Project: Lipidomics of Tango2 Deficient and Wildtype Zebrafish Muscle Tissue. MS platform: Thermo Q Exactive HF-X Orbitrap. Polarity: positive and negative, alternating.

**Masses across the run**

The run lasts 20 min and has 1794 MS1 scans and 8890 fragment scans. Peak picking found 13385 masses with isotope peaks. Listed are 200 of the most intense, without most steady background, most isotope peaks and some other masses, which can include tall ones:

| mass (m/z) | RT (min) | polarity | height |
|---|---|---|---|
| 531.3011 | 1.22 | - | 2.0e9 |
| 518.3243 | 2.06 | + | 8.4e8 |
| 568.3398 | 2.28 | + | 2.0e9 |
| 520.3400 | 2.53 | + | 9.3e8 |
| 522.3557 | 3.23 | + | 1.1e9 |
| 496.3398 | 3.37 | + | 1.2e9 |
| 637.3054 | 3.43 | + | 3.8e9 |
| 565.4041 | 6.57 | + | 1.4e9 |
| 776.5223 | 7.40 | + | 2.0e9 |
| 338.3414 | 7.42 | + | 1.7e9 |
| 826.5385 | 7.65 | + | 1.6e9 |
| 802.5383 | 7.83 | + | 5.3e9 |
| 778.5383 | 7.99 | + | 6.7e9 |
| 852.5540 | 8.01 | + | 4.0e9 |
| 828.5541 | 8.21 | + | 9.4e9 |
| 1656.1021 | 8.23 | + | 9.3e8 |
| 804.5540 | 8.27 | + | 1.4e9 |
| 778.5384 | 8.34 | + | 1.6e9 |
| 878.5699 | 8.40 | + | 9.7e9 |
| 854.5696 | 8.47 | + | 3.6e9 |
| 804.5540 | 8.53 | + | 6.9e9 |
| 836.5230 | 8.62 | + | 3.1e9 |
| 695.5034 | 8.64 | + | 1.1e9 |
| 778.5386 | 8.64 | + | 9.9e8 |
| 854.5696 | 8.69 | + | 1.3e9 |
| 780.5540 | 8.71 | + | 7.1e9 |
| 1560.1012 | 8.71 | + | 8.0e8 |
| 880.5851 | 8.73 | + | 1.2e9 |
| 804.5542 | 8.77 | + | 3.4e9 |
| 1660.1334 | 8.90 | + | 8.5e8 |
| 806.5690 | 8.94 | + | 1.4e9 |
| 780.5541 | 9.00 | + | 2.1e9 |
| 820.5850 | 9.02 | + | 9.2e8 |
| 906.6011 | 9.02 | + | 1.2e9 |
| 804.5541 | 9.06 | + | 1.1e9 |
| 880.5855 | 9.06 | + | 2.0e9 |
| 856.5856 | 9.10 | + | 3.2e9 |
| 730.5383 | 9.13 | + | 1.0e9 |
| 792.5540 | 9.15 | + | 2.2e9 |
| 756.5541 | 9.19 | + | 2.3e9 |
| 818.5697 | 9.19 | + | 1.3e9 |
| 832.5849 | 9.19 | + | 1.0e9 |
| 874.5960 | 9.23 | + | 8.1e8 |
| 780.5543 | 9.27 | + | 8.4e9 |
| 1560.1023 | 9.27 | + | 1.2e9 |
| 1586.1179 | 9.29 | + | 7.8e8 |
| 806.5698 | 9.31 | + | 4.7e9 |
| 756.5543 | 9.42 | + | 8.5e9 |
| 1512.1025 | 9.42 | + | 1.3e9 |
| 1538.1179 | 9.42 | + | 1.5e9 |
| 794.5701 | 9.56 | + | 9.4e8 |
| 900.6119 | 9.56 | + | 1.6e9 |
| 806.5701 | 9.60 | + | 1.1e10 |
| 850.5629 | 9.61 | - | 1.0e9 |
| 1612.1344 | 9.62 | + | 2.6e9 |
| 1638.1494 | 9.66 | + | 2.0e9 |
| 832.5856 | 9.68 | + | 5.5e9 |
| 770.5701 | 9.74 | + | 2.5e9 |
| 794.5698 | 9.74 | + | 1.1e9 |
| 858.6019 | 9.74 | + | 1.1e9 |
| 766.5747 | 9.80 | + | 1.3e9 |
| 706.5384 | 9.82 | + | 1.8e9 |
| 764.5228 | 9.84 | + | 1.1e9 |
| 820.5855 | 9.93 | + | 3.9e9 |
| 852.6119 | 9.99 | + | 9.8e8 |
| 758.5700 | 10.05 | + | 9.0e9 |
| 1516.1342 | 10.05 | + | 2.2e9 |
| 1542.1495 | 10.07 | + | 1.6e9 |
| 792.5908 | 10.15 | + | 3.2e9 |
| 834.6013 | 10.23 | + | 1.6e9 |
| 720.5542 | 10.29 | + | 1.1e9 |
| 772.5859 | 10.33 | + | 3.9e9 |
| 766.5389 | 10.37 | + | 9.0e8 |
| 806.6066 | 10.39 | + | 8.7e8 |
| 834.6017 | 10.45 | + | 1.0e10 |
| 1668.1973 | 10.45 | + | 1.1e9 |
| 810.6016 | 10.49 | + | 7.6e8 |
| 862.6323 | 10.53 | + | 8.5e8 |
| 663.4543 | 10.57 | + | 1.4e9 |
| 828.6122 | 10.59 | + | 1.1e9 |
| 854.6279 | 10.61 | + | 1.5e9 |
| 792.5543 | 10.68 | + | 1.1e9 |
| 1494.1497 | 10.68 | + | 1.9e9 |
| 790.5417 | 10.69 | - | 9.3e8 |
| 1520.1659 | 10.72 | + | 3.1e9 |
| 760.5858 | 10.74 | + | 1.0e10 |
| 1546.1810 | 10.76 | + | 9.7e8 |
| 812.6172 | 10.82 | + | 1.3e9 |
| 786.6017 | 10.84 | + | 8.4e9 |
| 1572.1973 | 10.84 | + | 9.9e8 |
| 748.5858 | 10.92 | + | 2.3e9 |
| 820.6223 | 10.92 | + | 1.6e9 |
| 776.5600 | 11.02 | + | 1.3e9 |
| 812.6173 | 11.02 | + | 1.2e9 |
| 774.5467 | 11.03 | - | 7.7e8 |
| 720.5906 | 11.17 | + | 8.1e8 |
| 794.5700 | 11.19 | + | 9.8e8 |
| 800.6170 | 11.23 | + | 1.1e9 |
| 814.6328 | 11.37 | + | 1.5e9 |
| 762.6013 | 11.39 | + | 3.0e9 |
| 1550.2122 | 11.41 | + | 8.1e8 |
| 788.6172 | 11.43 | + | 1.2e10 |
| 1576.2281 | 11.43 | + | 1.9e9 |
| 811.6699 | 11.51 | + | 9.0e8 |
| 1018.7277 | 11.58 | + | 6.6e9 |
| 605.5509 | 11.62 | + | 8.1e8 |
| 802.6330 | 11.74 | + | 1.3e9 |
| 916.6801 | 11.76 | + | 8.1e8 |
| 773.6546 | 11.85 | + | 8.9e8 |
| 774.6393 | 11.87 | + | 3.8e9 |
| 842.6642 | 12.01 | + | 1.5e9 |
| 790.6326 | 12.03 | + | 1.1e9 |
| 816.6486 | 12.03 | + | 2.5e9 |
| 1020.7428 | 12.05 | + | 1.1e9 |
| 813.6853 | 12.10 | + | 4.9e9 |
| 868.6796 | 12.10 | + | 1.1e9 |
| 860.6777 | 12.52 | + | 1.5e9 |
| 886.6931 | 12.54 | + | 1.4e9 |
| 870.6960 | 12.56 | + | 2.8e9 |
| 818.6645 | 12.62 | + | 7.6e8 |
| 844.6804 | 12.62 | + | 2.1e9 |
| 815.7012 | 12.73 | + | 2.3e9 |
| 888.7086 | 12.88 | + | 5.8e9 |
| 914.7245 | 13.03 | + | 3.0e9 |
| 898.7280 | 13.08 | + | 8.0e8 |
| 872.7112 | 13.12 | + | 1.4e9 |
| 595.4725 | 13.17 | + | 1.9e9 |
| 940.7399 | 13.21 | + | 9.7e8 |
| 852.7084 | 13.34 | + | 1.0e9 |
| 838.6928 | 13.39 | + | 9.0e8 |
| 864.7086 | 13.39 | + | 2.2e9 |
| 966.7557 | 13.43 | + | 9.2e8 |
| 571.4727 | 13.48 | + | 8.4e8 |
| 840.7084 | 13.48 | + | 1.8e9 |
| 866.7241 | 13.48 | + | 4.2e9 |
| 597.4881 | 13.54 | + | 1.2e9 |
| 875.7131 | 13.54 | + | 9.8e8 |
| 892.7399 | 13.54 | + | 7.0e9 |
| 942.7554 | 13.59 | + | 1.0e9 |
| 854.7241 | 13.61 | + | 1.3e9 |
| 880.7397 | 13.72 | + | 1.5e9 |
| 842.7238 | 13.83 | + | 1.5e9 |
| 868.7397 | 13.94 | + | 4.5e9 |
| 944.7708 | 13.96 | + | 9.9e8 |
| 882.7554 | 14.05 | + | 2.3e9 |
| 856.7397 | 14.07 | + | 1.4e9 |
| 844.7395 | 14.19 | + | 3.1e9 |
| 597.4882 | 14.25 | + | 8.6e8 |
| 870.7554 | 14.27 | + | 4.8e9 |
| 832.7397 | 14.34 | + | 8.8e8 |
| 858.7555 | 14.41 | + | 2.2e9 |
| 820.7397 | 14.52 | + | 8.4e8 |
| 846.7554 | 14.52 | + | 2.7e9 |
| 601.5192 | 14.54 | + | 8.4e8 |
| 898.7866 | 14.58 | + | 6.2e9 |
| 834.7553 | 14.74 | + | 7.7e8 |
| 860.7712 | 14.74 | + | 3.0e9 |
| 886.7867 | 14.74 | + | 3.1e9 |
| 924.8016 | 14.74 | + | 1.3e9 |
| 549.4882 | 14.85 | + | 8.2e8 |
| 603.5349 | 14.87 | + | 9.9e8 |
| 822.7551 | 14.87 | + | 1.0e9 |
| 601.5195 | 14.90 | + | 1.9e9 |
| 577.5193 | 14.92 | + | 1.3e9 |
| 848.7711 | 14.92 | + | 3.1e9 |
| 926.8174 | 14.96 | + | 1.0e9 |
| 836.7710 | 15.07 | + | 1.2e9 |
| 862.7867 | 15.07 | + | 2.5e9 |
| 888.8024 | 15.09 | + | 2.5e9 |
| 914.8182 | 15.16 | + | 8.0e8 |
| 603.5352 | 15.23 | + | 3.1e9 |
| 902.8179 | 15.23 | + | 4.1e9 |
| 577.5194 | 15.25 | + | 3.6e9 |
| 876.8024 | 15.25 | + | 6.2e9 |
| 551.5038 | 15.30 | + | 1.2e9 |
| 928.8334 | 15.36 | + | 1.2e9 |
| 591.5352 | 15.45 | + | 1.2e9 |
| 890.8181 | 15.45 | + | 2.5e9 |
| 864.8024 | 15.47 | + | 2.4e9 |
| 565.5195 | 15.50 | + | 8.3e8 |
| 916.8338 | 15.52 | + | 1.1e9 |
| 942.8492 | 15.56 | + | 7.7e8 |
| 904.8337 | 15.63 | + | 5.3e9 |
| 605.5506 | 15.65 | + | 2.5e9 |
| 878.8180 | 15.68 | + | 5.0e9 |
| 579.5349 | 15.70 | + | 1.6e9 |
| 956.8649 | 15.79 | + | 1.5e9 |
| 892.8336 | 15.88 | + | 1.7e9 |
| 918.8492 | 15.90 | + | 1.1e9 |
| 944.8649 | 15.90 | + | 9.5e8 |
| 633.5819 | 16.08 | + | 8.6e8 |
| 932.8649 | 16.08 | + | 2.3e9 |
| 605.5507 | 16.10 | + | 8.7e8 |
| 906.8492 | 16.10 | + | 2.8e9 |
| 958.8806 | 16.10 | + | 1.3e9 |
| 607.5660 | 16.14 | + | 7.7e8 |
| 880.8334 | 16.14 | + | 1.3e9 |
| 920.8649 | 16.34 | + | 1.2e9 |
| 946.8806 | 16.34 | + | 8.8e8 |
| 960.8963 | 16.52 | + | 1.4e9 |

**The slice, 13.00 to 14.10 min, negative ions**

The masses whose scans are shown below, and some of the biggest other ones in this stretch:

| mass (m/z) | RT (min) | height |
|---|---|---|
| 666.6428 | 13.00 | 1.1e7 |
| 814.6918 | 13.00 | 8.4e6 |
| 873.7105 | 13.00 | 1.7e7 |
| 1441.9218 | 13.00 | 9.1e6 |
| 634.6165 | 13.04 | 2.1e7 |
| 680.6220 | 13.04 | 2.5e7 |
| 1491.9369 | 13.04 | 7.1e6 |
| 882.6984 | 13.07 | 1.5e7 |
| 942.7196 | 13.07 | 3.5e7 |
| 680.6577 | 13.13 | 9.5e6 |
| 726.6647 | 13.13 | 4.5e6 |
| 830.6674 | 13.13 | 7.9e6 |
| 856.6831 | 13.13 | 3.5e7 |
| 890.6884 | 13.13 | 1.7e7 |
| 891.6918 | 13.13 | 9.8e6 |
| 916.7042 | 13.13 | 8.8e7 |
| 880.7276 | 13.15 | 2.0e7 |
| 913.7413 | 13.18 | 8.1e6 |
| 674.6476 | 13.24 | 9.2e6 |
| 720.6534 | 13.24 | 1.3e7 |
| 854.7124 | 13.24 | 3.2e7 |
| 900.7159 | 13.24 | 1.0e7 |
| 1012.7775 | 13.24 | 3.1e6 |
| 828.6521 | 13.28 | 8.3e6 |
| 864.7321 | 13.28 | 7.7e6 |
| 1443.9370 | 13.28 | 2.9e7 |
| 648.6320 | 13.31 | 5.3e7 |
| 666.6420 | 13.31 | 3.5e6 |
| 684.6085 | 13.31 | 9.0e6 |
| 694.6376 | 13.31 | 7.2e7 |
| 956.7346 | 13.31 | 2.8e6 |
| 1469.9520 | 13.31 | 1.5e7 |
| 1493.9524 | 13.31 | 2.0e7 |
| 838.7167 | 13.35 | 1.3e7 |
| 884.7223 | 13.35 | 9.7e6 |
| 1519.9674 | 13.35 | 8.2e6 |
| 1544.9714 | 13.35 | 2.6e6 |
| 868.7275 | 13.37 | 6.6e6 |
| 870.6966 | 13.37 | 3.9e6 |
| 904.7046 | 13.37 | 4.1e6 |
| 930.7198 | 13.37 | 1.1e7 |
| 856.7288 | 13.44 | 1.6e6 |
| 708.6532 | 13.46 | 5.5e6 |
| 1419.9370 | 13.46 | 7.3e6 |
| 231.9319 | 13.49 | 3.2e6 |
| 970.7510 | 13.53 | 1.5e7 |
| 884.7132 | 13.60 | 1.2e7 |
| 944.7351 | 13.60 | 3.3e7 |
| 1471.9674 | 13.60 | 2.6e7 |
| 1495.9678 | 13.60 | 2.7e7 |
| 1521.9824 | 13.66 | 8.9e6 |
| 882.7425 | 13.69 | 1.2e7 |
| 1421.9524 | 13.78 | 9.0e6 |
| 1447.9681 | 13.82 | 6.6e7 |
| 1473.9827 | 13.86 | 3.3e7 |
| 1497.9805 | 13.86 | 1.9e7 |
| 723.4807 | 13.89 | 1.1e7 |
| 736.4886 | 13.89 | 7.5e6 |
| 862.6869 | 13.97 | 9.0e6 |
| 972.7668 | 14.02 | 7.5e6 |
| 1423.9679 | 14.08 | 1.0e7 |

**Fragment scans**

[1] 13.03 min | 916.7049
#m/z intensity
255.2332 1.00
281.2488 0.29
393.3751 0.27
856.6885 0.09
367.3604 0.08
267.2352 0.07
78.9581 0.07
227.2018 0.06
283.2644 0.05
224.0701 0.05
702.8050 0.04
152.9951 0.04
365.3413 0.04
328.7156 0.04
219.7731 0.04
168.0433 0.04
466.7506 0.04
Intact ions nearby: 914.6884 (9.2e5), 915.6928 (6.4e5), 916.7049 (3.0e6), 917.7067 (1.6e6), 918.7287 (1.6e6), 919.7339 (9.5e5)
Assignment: Level 3: PC 16:0_26:1 | C50H98NO8P | [M+HCOO]-. Chain lengths come from the fragments; sn-positions and double-bond positions are open.
Peak formulas, by exact mass:
  224.0701 = C7H15NO5P-
  227.2018 = C14H27O2-
  255.2332 = C16H31O2-
  267.2352 = C17H31O2-
  281.2488 = C18H33O2-
  283.2644 = C18H35O2-
  367.3604 = C24H47O2-
  393.3751 = C26H49O2-

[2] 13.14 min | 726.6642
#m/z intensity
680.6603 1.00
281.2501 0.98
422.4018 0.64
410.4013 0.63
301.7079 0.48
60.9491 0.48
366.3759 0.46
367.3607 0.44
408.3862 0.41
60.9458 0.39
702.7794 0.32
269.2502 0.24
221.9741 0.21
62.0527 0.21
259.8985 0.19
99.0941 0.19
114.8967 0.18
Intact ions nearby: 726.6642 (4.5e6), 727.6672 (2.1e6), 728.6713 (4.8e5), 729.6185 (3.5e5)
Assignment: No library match. Candidate ion formulas, none certain: C44H88NO6- 0.87. Under C44H88NO6-: peaks explained: 680.6603 C43H86NO4-, 422.4018 C27H52NO2-, 410.4013 C26H52NO2-, 408.3862 C26H50NO2-, 367.3607 C24H47O2-, 366.3759 C24H48NO-, 281.2501 C18H33O2-, 269.2502 C17H33O2-. Neutral losses: CH2O2 to 680.6603.

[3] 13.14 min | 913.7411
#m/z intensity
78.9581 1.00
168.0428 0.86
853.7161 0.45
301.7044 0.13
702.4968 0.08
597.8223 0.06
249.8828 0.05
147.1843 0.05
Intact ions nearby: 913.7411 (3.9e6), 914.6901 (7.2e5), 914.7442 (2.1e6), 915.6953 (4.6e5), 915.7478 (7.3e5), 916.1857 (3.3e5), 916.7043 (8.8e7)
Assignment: Level 3: SM 46:2;O2 | C51H101N2O6P | [M+HCOO]-.
Peak formulas, by exact mass:
  168.0428 = C8H8O4-•

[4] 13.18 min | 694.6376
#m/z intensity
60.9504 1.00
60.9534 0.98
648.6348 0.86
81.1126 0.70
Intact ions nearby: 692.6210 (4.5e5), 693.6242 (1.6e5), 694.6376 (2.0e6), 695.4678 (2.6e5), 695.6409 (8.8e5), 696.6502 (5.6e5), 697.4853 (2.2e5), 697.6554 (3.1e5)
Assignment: Ion formula probably C43H84NO5-. Some main peaks are unassigned, so the spectrum may be mixed.

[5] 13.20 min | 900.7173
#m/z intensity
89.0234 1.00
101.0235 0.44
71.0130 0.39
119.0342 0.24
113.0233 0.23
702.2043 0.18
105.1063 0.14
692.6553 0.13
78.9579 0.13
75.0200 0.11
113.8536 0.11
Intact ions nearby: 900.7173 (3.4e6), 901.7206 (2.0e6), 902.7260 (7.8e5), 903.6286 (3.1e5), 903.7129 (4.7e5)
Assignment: Ion formula probably C51H98NO11-.

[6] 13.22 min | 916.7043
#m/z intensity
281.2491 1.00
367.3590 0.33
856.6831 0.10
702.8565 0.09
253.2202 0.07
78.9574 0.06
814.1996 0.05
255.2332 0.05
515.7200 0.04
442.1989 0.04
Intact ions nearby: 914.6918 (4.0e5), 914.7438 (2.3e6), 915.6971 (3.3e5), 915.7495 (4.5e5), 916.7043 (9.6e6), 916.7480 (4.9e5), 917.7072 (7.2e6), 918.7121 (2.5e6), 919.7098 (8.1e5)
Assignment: [M+HCOO]- of PC 18:1_24:0, C50H98NO8P (rule-based lipid annotation). Chain lengths come from the fragments; sn-positions and double-bond positions are open.
Peak formulas, by exact mass:
  255.2332 = C16H31O2-
  281.2491 = C18H33O2-
  367.3590 = C24H47O2-
  856.6831 = C49H95NO8P- (loss of C2H4O2)

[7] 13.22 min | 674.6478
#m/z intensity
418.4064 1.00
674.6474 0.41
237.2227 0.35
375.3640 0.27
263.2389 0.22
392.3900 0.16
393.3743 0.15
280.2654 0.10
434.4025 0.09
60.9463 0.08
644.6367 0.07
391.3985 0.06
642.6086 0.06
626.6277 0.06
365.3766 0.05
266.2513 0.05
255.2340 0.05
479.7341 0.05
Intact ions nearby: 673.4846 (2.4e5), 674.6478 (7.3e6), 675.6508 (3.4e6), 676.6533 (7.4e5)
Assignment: The ion is C44H84NO3-. Class: Sphingolipids.
Peak formulas, by exact mass:
  237.2227 = C16H29O-
  255.2340 = C16H31O2-
  263.2389 = C18H31O-
  266.2513 = C17H32NO-
  280.2654 = C18H34NO-
  375.3640 = C26H47O-
  392.3900 = C26H50NO-
  393.3743 = C26H49O2-
  418.4064 = C28H52NO-
  434.4025 = C28H52NO2-
  626.6277 = C43H80NO- (loss of CH4O2)
  644.6367 = C43H82NO2- (loss of CH2O)
  674.6474 = precursor

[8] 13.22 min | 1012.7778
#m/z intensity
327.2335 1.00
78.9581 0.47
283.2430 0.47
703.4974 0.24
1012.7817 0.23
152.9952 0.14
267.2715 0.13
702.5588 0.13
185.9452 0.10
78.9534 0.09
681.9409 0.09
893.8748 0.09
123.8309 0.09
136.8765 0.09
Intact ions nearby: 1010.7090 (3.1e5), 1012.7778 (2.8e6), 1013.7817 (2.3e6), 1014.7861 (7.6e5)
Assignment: Ion formula probably C61H107NO8P-. This scan alone may not settle the call.
Structure candidates for C61H108NO8P [M-H]-, most likely first:
  CCC=CCC=CCC=CCC=CCC=CCC=CCCC(=O)OC(COC=CCCCCCCCCCCCCCC)COP(=O)(O)OCCNC(=O)CCCCCCCCCCCCCCCCC (6%)
  CCC=CCC=CCC=CCC=CCC=CCC=CCCC(=O)OC(COC=CCCCCCCCCCCCCCCCC)COP(=O)(O)OCCNC(=O)CCCCCCCCCCCCCCC (6%)
  CCC=CCC=CCC=CCC=CCC=CCC=CCCC(=O)OC(COC=CCCCCCCCCCCCCCCCCCCCC)COP(=O)(O)OCCNC(=O)CCCCCCCCCCC (4%)
  CCC=CCC=CCC=CCC=CCC=CCC=CCCC(=O)OC(COC=CCCCCCCCCCCCCCCCCCC)COP(=O)(O)OCCNC(=O)CCCCCCCCCCCCC (3%)
  not listed (81%)
Peak formulas, by exact mass:
  185.9452 = CHNO8P-
  267.2715 = C18H35O-
  703.4974 = C41H70NO6P-•
  1012.7817 = precursor

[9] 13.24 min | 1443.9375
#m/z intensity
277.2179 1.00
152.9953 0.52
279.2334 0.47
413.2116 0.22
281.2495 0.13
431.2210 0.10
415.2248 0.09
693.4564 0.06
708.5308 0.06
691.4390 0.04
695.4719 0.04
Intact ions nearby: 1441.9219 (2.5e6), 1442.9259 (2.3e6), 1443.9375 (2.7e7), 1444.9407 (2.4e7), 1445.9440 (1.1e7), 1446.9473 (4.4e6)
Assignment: Ion C81H137O17P2-, likely [M-H]- of C81H138O17P2; structure open. Class: Glycerophospholipids.
Peak formulas, by exact mass:
  277.2179 = C18H29O2-
  279.2334 = C18H31O2-
  281.2495 = C18H33O2-
  413.2116 = C21H34O6P-
  431.2210 = C21H36O7P-

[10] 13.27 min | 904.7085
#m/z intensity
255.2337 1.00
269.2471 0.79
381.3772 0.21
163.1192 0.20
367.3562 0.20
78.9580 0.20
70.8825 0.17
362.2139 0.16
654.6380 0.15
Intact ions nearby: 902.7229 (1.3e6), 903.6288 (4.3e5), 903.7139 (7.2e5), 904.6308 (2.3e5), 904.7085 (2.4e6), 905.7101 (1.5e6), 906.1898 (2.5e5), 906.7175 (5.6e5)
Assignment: Ion formula probably C50H98NO12-. This scan alone may not settle the call.

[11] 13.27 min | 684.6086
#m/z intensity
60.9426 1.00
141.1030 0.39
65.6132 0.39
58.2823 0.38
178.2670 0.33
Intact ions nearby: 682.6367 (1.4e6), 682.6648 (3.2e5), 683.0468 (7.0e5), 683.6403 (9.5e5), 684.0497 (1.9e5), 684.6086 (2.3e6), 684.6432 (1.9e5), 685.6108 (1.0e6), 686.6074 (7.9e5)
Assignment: Appears at about the same time as scan 4, and together they fit one molecule, C42H83NO3, as [M+HCOO]- there and [M+Cl]- here. So this ion is probably C42H83ClNO3-.

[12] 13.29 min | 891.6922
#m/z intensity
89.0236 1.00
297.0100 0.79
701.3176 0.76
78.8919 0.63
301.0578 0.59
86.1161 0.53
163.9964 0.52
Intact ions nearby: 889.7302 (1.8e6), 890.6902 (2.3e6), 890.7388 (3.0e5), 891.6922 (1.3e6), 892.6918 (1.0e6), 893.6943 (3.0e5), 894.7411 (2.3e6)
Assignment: Ion formula probably C49H97NO10P-. The selected precursor is its M+1 isotope peak.

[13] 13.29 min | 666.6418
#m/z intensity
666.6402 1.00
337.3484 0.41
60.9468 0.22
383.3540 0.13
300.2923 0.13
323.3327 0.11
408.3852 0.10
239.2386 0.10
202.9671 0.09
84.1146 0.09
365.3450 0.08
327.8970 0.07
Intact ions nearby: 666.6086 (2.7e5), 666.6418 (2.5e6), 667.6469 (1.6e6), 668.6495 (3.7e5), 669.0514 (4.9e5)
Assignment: Tentatively the lipid Cer 42:0;O3 (C42H85NO4, [M-H]-).
Peak formulas, by exact mass:
  239.2386 = C16H31O-
  300.2923 = C18H38NO2-
  323.3327 = C22H43O-
  337.3484 = C23H45O-
  365.3450 = C24H45O2-
  383.3540 = C24H47O3-
  408.3852 = C26H50NO2-
  666.6402 = precursor

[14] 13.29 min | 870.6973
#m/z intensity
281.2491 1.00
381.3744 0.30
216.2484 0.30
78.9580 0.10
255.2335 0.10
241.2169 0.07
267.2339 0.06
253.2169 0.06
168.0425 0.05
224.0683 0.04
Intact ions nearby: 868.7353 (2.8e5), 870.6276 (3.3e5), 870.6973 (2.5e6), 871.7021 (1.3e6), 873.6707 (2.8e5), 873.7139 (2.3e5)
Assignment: Probably PC 42:1, C50H98NO8P, as [M-H]-.
Peak formulas, by exact mass:
  255.2335 = C16H31O2-
  267.2339 = C17H31O2-
  281.2491 = C18H33O2-
  381.3744 = C25H49O2-

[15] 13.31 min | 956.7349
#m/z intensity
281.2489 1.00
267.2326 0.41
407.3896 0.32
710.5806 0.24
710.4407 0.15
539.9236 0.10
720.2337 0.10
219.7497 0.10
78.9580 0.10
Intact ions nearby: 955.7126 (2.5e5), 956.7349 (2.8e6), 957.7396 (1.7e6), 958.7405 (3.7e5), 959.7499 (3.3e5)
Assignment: Ion formula probably C54H103NO10P-.
Peak formulas, by exact mass:
  281.2489 = C18H33O2-
  407.3896 = C27H51O2-

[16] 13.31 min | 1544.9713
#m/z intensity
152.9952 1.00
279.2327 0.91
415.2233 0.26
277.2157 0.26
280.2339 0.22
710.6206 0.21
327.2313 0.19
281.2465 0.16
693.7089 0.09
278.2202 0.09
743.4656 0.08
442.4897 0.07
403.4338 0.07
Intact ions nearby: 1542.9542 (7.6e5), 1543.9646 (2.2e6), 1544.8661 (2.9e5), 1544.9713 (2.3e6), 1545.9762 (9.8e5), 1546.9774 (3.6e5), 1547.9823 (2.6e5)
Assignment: Ion formula probably C89H141O17P2-. The selected precursor is its M+1 isotope peak.

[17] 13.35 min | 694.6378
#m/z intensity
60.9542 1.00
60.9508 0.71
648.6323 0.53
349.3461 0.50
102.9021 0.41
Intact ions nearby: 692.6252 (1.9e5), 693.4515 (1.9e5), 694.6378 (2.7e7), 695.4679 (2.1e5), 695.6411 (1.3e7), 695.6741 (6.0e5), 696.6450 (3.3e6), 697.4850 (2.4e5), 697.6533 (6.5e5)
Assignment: Ion formula probably C43H84NO5-. Some main peaks are unassigned, so the spectrum may be mixed.

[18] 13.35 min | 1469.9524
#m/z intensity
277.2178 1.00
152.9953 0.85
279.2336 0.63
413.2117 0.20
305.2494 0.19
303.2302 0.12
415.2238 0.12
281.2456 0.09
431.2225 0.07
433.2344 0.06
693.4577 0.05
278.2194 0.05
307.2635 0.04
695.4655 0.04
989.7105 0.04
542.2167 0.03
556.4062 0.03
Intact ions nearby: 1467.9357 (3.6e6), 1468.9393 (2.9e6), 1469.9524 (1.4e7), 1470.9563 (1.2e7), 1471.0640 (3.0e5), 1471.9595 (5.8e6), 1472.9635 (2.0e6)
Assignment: Ion formula probably C83H139O17P2-. Class: Glycerophospholipids.
Peak formulas, by exact mass:
  277.2178 = C18H29O2-
  279.2336 = C18H31O2-
  305.2494 = C20H33O2-
  413.2117 = C21H34O6P-
  431.2225 = C21H36O7P-

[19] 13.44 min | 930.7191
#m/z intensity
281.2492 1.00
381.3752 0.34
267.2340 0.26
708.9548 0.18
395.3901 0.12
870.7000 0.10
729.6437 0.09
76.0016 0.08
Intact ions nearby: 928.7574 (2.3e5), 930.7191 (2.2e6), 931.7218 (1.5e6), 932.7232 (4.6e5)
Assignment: Fragments are those of a phosphatidylcholine. Mass fits PC 43:1, C51H100NO8P, as [M+HCOO]-. Only the total of carbons and double bonds is known.
Peak formulas, by exact mass:
  267.2340 = C17H31O2-
  281.2492 = C18H33O2-
  381.3752 = C25H49O2-
  395.3901 = C26H51O2-
  729.6437 = C47H85O5-
  870.7000 = C50H97NO8P- (loss of C2H4O2)

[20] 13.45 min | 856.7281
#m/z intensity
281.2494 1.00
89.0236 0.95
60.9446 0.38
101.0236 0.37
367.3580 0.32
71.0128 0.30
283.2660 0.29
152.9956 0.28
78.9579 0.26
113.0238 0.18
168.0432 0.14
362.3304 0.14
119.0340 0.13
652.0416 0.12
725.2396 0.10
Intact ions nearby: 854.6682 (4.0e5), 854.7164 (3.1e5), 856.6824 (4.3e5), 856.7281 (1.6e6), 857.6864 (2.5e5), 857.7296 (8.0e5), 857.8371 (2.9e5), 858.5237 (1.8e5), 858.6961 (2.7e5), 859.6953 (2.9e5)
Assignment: Ion formula probably C50H98NO9-.

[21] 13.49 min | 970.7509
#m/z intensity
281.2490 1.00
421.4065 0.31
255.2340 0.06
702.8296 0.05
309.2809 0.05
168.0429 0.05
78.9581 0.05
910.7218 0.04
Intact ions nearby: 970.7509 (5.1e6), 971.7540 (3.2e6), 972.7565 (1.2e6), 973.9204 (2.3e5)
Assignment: Tentatively the lipid PC 46:2 (C54H104NO8P, [M+HCOO]-).
Peak formulas, by exact mass:
  255.2340 = C16H31O2-
  281.2490 = C18H33O2-
  309.2809 = C20H37O2-
  421.4065 = C28H53O2-

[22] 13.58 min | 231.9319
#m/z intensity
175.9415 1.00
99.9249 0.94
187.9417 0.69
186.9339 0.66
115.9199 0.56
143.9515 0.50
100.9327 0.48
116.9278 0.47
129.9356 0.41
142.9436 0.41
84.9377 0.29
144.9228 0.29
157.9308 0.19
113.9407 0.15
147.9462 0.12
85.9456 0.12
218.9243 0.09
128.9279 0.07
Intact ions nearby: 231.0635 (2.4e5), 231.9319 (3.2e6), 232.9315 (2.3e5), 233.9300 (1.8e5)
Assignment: Likely inorganic or metal-containing ion.

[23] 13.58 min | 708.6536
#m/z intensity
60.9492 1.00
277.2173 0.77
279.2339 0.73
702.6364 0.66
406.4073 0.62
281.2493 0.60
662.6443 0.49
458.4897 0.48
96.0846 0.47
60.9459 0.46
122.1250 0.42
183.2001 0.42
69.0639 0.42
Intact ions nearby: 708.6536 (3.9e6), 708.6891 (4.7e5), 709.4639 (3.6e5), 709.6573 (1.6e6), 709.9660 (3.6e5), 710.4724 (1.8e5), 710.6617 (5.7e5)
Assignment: Ion formula probably C44H86NO5-. This scan alone may not settle the call.

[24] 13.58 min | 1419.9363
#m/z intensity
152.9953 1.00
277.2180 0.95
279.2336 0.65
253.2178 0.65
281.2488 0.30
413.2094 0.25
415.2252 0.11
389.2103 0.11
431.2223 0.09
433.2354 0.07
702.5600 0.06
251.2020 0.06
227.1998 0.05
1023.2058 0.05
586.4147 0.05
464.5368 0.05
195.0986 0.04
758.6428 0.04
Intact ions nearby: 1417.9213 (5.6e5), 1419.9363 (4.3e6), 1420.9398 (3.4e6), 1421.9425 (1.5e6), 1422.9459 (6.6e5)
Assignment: The ion is C79H137O17P2-. Class: Glycerophospholipids.
Peak formulas, by exact mass:
  251.2020 = C16H27O2-
  253.2178 = C16H29O2-
  277.2180 = C18H29O2-
  279.2336 = C18H31O2-
  281.2488 = C18H33O2-
  389.2103 = C19H34O6P-
  431.2223 = C21H36O7P-

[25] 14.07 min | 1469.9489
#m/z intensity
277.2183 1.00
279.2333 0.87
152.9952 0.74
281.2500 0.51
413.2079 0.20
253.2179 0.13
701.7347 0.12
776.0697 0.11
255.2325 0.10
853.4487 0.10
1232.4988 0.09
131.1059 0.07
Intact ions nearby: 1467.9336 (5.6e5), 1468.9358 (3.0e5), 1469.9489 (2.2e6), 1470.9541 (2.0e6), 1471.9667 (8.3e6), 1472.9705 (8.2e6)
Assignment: Tentatively the lipid CL 72:8 (C81H142O17P2, [M+Na-2H]-). Another ion of the same compound would help confirm this.
Peak formulas, by exact mass:
  253.2179 = C16H29O2-
  277.2183 = C18H29O2-
  279.2333 = C18H31O2-
  281.2500 = C18H33O2-
  413.2079 = C19H35NaO6P-

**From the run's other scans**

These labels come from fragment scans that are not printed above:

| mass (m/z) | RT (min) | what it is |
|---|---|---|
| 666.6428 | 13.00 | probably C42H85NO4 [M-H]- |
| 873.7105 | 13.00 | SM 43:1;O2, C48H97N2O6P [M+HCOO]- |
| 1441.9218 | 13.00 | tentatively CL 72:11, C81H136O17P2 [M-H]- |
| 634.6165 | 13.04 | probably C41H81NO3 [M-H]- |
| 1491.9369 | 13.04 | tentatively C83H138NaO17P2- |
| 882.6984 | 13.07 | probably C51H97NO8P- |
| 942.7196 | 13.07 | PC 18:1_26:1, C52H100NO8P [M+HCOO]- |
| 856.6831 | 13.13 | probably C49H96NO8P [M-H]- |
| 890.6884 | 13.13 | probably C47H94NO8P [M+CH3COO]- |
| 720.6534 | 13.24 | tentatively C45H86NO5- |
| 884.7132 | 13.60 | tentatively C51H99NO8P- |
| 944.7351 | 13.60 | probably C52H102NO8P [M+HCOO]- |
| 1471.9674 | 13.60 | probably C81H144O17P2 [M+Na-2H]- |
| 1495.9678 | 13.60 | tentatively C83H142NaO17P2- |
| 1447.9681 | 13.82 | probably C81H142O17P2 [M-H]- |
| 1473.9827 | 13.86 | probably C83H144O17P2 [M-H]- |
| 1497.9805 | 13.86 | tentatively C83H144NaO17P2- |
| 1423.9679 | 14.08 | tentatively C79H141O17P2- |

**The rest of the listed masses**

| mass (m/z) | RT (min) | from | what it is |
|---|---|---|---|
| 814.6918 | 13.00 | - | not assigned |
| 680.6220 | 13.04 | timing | probably [M+HCOO]- of the molecule that gives 634.6165 (C41H81NO3) |
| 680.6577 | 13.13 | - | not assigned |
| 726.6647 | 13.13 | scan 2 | not assigned |
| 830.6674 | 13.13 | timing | probably [M-H]- of the molecule that gives 890.6884 (C47H94NO8P) |
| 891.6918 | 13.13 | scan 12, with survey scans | probably an isotope peak of 890.6884 |
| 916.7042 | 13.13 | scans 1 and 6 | PC 16:0_26:1, C50H98NO8P [M+HCOO]- |
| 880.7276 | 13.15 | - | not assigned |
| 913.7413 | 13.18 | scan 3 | SM 46:2;O2, C51H101N2O6P [M+HCOO]- |
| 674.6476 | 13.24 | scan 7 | C44H84NO3- |
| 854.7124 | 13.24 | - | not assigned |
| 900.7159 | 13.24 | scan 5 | tentatively C51H98NO11- |
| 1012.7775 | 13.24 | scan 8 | tentatively C61H107NO8P- |
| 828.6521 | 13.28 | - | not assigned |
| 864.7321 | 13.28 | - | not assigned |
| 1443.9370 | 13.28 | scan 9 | probably C81H138O17P2 [M-H]- |
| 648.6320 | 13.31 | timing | probably [M-H]- of the molecule that gives 694.6376 (tentatively C42H83NO3) |
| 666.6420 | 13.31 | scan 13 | tentatively Cer 42:0;O3, C42H85NO4 [M-H]- |
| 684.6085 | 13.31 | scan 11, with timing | probably [M+Cl]- of the molecule that gives 694.6376 (tentatively C42H83NO3) |
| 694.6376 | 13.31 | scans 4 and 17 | tentatively C43H84NO5- (the spectrum may be mixed), which with 648.6320 and 684.6085 fits [M+HCOO]- of C42H83NO3 |
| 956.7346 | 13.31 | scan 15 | tentatively C54H103NO10P- |
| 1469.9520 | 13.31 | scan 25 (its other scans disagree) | tentatively CL 72:8, C81H142O17P2 [M+Na-2H]- |
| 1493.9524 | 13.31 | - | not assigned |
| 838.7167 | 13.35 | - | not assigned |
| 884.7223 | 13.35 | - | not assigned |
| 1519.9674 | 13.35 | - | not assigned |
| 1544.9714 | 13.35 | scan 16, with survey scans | probably an isotope peak of 1543.9648 |
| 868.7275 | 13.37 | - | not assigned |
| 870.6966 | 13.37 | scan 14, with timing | likely PC 42:1, C50H98NO8P [M-H]-, though it may just be an in-source fragment of the molecule that gives 930.7198 (PC 43:1) |
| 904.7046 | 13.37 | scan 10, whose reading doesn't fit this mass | not assigned |
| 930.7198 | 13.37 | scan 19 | PC 43:1, C51H100NO8P [M+HCOO]- |
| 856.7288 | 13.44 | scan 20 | tentatively C50H98NO9- |
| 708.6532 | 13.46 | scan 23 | tentatively C44H86NO5- |
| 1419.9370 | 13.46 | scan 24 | C79H137O17P2- |
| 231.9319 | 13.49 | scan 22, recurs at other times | probably an inorganic or metal-containing ion (perhaps background, or a peak's tail) |
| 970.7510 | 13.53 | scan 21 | tentatively PC 46:2, C54H104NO8P [M+HCOO]- |
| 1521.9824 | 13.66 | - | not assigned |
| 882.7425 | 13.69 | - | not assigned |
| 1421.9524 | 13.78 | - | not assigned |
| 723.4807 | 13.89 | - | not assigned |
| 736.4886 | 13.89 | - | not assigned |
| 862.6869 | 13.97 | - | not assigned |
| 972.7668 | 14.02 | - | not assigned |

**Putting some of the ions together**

- At 13.04 min, 2 masses probably come from one molecule, C41H81NO3: 634.6165 [M-H]- and 680.6220 [M+HCOO]-.
- At 13.13 min, 2 masses probably come from one molecule, C47H94NO8P: 890.6884 [M+CH3COO]- and 830.6674 [M-H]-.
- At 13.31 min, 3 masses probably come from one molecule, C42H83NO3: 694.6376 [M+HCOO]-, 648.6320 [M-H]- and 684.6085 [M+Cl]-.